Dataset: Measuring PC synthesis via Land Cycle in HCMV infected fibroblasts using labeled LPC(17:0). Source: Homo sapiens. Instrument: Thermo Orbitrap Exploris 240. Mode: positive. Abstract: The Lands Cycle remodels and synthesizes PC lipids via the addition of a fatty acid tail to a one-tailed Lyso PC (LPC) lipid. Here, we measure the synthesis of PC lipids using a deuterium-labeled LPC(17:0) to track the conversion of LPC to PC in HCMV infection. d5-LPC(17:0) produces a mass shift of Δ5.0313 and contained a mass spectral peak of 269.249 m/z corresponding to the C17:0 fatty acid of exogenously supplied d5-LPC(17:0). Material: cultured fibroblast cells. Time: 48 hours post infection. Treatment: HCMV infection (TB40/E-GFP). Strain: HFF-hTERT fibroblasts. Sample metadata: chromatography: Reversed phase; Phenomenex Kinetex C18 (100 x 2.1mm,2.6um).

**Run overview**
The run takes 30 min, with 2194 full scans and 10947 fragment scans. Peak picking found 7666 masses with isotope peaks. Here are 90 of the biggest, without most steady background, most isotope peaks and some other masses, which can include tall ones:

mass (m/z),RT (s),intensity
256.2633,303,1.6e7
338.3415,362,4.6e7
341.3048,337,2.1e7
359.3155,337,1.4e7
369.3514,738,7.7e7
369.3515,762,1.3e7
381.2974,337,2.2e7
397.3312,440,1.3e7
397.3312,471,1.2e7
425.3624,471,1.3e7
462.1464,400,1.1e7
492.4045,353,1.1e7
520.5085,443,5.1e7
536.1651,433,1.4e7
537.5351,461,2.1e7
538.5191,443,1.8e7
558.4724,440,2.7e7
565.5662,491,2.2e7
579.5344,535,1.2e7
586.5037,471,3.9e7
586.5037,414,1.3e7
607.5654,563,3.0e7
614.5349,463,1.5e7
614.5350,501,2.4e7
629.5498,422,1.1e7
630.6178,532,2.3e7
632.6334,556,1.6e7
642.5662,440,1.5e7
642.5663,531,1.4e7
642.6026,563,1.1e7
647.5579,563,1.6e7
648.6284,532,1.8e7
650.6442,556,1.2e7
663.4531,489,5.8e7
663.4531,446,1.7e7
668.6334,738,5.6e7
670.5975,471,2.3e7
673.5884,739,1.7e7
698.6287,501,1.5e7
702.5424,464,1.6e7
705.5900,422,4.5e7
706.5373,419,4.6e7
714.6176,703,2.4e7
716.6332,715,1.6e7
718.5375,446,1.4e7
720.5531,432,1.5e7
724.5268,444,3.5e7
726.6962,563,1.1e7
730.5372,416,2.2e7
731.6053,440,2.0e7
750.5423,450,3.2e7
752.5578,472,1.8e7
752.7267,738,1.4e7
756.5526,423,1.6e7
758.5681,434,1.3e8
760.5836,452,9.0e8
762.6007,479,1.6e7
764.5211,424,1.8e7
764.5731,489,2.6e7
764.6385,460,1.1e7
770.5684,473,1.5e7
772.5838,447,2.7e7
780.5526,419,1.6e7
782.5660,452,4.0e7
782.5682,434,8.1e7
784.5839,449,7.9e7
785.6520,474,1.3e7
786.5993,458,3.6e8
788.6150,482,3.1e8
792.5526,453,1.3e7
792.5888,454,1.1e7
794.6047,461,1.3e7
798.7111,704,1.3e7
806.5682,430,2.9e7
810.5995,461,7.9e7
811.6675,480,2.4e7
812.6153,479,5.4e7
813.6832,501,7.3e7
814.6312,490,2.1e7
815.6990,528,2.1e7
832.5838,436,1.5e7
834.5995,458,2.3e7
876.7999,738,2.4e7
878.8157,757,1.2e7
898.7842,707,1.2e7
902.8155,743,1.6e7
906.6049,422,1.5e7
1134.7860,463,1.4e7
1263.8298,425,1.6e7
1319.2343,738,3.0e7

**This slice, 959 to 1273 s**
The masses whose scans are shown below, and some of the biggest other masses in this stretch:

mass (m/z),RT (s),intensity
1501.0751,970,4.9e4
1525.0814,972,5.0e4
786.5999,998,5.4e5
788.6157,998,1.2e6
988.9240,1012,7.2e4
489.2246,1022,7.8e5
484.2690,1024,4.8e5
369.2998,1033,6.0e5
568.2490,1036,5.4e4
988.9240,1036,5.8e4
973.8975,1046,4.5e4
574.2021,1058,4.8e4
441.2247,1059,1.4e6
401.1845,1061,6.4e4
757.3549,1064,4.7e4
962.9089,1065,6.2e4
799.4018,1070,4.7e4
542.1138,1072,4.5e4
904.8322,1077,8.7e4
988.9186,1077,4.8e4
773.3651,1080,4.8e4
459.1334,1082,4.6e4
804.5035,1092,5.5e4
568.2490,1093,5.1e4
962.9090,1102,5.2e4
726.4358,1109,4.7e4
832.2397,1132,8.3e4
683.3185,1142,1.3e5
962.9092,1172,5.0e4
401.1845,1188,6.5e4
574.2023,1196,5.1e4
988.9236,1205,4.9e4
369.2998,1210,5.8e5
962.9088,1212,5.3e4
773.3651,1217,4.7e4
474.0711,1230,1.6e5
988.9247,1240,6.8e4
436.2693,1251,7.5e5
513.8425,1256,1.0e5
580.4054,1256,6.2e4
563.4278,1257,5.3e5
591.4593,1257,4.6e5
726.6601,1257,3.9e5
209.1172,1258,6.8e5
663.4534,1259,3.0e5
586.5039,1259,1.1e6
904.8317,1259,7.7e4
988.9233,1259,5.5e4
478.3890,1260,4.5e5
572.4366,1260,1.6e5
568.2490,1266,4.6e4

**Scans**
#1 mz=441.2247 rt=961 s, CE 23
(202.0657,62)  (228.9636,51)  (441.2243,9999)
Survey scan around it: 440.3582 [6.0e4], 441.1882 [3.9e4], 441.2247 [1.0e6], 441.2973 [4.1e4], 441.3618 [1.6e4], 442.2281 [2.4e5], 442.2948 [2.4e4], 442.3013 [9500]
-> Ion formula probably C24H34NaO6+. Another ion of the same compound would help confirm this.

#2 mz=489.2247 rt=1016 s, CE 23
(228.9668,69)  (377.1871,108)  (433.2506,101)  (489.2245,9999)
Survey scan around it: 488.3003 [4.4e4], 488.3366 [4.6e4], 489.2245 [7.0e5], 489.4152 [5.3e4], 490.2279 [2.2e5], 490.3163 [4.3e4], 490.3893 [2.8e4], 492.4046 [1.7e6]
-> Ion formula probably C30H33O6+. Possibly formed in the source.

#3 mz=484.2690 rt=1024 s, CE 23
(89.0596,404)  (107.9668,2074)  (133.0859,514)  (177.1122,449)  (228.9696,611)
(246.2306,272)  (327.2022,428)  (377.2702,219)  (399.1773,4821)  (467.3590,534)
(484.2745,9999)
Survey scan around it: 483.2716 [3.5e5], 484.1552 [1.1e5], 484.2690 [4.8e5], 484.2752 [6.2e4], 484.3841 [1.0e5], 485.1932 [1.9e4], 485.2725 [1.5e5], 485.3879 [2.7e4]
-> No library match. No confident formula.

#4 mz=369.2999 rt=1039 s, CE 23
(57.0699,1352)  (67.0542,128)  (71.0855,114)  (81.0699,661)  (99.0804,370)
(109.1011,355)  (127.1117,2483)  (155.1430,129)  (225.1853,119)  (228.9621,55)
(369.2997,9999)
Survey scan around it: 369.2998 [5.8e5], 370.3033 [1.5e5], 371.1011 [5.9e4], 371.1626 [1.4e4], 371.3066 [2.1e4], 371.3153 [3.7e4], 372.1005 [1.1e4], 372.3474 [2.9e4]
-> Ion formula probably C22H41O4+.
Peaks:
  57.0699 C4H9+
  67.0542 C5H7+
  71.0855 C5H11+
  81.0699 C6H9+
  99.0804 C6H11O+
  109.1011 C8H13+
  127.1117 C8H15O+
  155.1430 C10H19O+
  225.1853 C14H25O2+ (C8H16O2 lost)
  369.2997 C22H41O4+ precursor

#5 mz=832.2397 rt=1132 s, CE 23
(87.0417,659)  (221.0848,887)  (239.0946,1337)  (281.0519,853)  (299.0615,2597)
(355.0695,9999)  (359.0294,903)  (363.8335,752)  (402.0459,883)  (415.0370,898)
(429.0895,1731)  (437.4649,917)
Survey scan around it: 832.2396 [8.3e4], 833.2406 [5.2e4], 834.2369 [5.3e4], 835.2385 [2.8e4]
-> Likely siloxane background ion. (p = 0.95)

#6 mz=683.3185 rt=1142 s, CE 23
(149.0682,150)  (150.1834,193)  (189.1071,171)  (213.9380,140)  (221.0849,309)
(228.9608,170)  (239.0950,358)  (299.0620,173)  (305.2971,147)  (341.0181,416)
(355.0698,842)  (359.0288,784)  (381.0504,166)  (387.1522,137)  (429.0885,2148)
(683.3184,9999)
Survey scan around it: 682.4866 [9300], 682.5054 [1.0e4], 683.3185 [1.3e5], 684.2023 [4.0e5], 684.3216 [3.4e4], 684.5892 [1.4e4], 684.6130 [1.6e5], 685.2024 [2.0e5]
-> Likely siloxane background ion. (p = 0.95)

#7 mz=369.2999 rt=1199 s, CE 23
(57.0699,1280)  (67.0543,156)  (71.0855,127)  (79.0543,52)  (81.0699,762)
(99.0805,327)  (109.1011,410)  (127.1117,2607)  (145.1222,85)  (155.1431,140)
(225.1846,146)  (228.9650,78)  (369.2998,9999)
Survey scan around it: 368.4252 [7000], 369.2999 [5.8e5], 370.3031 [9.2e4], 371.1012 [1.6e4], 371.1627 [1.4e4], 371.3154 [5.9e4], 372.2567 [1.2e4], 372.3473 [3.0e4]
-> Ion formula probably C22H41O4+.
Peaks:
  57.0699 C4H9+
  67.0543 C5H7+
  71.0855 C5H11+
  81.0699 C6H9+
  99.0805 C6H11O+
  109.1011 C8H13+
  127.1117 C8H15O+
  155.1431 C10H19O+
  225.1846 C14H25O2+ (C8H16O2 lost)
  369.2998 C22H41O4+ precursor

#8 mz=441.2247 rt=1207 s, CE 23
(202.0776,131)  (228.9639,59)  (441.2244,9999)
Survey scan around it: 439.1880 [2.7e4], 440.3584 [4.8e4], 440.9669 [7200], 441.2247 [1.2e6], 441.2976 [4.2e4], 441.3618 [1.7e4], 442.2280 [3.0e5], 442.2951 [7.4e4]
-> Ion formula probably C24H34NaO6+. Another ion of the same compound would help confirm this. (p = 0.70).
Peaks:
  202.0776 C16H10+•
  441.2244 C24H34NaO6+ precursor

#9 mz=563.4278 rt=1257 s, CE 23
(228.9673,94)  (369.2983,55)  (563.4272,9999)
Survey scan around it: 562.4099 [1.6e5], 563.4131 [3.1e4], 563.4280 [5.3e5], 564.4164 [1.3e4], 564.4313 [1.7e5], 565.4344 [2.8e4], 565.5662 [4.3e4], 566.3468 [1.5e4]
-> Ion formula C32H60NaO6+; adduct and structure open.

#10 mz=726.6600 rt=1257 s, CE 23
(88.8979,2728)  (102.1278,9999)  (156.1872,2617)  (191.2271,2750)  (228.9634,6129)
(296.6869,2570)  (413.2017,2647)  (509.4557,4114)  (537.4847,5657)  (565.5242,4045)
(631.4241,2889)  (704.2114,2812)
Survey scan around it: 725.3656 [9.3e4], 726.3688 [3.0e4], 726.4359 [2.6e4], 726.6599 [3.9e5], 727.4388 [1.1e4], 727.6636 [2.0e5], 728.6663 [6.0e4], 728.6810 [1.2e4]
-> Ion formula probably C44H88NO6+.

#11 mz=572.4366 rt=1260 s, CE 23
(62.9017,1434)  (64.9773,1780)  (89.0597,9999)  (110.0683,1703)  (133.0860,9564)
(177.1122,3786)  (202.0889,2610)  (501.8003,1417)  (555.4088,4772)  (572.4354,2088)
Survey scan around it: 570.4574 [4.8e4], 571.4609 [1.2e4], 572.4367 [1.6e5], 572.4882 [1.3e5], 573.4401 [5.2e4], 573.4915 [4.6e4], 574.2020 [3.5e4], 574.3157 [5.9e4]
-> Tentatively CCCCCCCCCCOCCOCCOCCOCCOCCOCCOCCOCCOCCO or a related isomer (C28H58O10, [M+NH4]+). (p = 0.52). Class: Organooxygen compounds.
Peaks:
  89.0597 C4H9O2+
  133.0860 C6H13O3+
  177.1122 C8H17O4+
  555.4088 C28H59O10+ (NH3 lost)
  572.4354 C28H62NO10+ precursor

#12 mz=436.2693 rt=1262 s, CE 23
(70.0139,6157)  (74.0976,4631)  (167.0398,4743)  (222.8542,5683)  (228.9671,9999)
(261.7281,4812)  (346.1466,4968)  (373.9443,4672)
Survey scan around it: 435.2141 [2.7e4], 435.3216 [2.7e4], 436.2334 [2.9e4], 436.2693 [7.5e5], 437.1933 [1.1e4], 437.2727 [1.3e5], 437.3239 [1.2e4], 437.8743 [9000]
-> Ion formula probably C24H38NO6+. This scan alone may not settle the call. Some main peaks are unassigned, so the spectrum may be mixed.

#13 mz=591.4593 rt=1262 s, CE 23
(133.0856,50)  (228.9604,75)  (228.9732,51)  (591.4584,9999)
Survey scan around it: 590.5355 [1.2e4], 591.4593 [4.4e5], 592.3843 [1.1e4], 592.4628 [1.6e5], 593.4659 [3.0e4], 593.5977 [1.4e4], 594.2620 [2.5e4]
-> Ion formula probably C34H64NaO6+. This scan alone may not settle the call.

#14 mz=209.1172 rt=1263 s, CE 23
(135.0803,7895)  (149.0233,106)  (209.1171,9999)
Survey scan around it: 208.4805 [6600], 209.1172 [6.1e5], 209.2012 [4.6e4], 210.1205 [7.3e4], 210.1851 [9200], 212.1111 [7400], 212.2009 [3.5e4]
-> Likely formula C12H16O3 ([M+H]+, ion C12H17O3+). (p = 0.78).
Peaks:
  135.0803 C9H11O+ (C3H6O2 lost)
  209.1171 C12H17O3+ precursor

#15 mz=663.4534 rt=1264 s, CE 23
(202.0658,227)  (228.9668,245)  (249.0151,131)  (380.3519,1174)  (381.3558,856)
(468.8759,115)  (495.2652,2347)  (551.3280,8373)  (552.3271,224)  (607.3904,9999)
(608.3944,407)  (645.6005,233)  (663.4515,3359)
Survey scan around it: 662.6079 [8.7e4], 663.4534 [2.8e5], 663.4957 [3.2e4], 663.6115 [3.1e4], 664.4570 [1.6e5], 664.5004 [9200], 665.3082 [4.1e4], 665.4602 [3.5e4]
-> Likely Tris(2,4-di-tert-butylphenyl)phosphate, CC(C)(C)c1ccc(OP(=O)(Oc2ccc(C(C)(C)C)cc2C(C)(C)C)Oc2ccc(C(C)(C)C)cc2C(C)(C)C)c(C(C)(C)C)c1 (C42H63O4P, [M+H]+). (p = 0.78).
Structure candidates for C42H63O4P [M+H]+, most likely first:
  Tris(2,4-di-tert-butylphenyl)phosphate, CC(C)(C)c1ccc(OP(=O)(Oc2ccc(C(C)(C)C)cc2C(C)(C)C)Oc2ccc(C(C)(C)C)cc2C(C)(C)C)c(C(C)(C)C)c1 (78%)
  other (22%)
Peaks:
  495.2652 C30H40O4P+ (C12H24 lost)
  551.3280 C34H48O4P+ (C8H16 lost)
  607.3904 C38H56O4P+ (C4H8 lost)
  663.4515 C42H64O4P+ precursor

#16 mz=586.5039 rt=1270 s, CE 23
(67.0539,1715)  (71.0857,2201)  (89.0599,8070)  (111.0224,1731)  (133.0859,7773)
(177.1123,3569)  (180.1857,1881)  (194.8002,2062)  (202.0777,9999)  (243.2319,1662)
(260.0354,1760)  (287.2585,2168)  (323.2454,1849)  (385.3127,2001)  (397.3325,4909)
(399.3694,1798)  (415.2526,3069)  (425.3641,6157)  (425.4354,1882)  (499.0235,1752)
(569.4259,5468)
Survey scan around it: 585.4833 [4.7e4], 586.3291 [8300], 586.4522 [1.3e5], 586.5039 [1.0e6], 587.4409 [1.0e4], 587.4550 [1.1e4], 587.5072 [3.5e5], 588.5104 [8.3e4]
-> Ion formula C34H68NO6+; adduct and structure open. (p = 0.98). Class: Glycerolipids.
Peaks:
  67.0539 C5H7+
  71.0857 C5H11+
  243.2319 C15H31O2+
  287.2585 C17H35O3+
  397.3325 C24H45O4+ (C10H23NO2 lost)
  425.4354 C28H57O2+ (C6H11NO4 lost)

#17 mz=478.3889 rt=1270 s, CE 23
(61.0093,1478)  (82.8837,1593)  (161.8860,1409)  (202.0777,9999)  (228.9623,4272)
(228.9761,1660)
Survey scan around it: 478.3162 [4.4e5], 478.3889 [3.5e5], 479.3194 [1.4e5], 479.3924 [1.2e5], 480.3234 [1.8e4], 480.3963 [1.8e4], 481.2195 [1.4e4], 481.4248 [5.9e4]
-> Ion formula probably C29H52NO4+. Some main peaks are unassigned, so the spectrum may be mixed. The spectrum may be mixed.

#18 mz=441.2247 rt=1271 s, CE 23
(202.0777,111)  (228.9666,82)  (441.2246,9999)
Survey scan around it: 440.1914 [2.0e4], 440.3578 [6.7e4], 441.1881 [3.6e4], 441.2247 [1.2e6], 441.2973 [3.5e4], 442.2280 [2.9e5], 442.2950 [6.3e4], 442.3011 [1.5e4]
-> Ion formula probably C24H34NaO6+. Another ion of the same compound would help confirm this. (p = 0.72).
Peaks:
  202.0777 C16H10+•
  441.2246 C24H34NaO6+ precursor

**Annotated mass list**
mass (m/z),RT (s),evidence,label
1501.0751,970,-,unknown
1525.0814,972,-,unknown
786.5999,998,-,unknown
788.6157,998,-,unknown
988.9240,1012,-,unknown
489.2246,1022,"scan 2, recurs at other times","tentatively C30H33O6+ (perhaps background, or a peak's tail)"
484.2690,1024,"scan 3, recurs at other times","unknown (perhaps background, or a peak's tail)"
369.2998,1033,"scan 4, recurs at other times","tentatively C22H41O4+ (perhaps background, or a peak's tail)"
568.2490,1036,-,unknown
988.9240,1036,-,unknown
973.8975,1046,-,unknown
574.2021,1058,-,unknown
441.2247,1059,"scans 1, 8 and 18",tentatively C24H34NaO6+
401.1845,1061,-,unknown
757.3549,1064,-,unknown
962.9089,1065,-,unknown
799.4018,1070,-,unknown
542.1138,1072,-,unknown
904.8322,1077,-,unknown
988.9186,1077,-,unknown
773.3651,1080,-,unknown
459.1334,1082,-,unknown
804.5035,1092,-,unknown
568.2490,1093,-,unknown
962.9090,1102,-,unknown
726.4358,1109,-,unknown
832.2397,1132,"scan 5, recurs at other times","probably a siloxane background ion (perhaps background, or a peak's tail)"
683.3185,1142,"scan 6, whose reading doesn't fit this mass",unknown
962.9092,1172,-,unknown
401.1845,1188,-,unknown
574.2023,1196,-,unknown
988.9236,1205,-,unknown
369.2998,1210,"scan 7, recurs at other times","tentatively C22H41O4+ (perhaps background, or a peak's tail)"
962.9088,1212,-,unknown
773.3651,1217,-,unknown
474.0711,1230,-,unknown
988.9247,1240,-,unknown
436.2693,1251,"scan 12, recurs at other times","tentatively C24H38NO6+ (the spectrum may be mixed) (perhaps background, or a peak's tail)"
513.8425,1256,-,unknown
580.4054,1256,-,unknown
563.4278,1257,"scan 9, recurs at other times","probably C32H60NaO6+ (perhaps background, or a peak's tail)"
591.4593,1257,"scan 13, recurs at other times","tentatively C34H64NaO6+ (perhaps background, or a peak's tail)"
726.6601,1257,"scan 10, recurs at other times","tentatively C44H88NO6+ (perhaps background, or a peak's tail)"
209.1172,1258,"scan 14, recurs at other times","probably C12H16O3 [M+H]+ (perhaps background, or a peak's tail)"
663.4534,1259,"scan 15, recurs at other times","likely Tris(2,4-di-tert-butylphenyl)phosphate, C42H63O4P [M+H]+, usually a lab contaminant (perhaps background, or a peak's tail)"
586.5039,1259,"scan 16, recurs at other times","C34H68NO6+ (perhaps background, or a peak's tail)"
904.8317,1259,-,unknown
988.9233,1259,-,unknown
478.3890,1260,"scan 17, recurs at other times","tentatively C29H52NO4+ (the spectrum may be mixed) (perhaps background, or a peak's tail)"
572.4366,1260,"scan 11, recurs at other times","tentatively CCCCCCCCCCOCCOCCOCCOCCOCCOCCOCCOCCOCCO or an isomer, C28H58O10 [M+NH4]+, usually a lab contaminant (perhaps background, or a peak's tail)"
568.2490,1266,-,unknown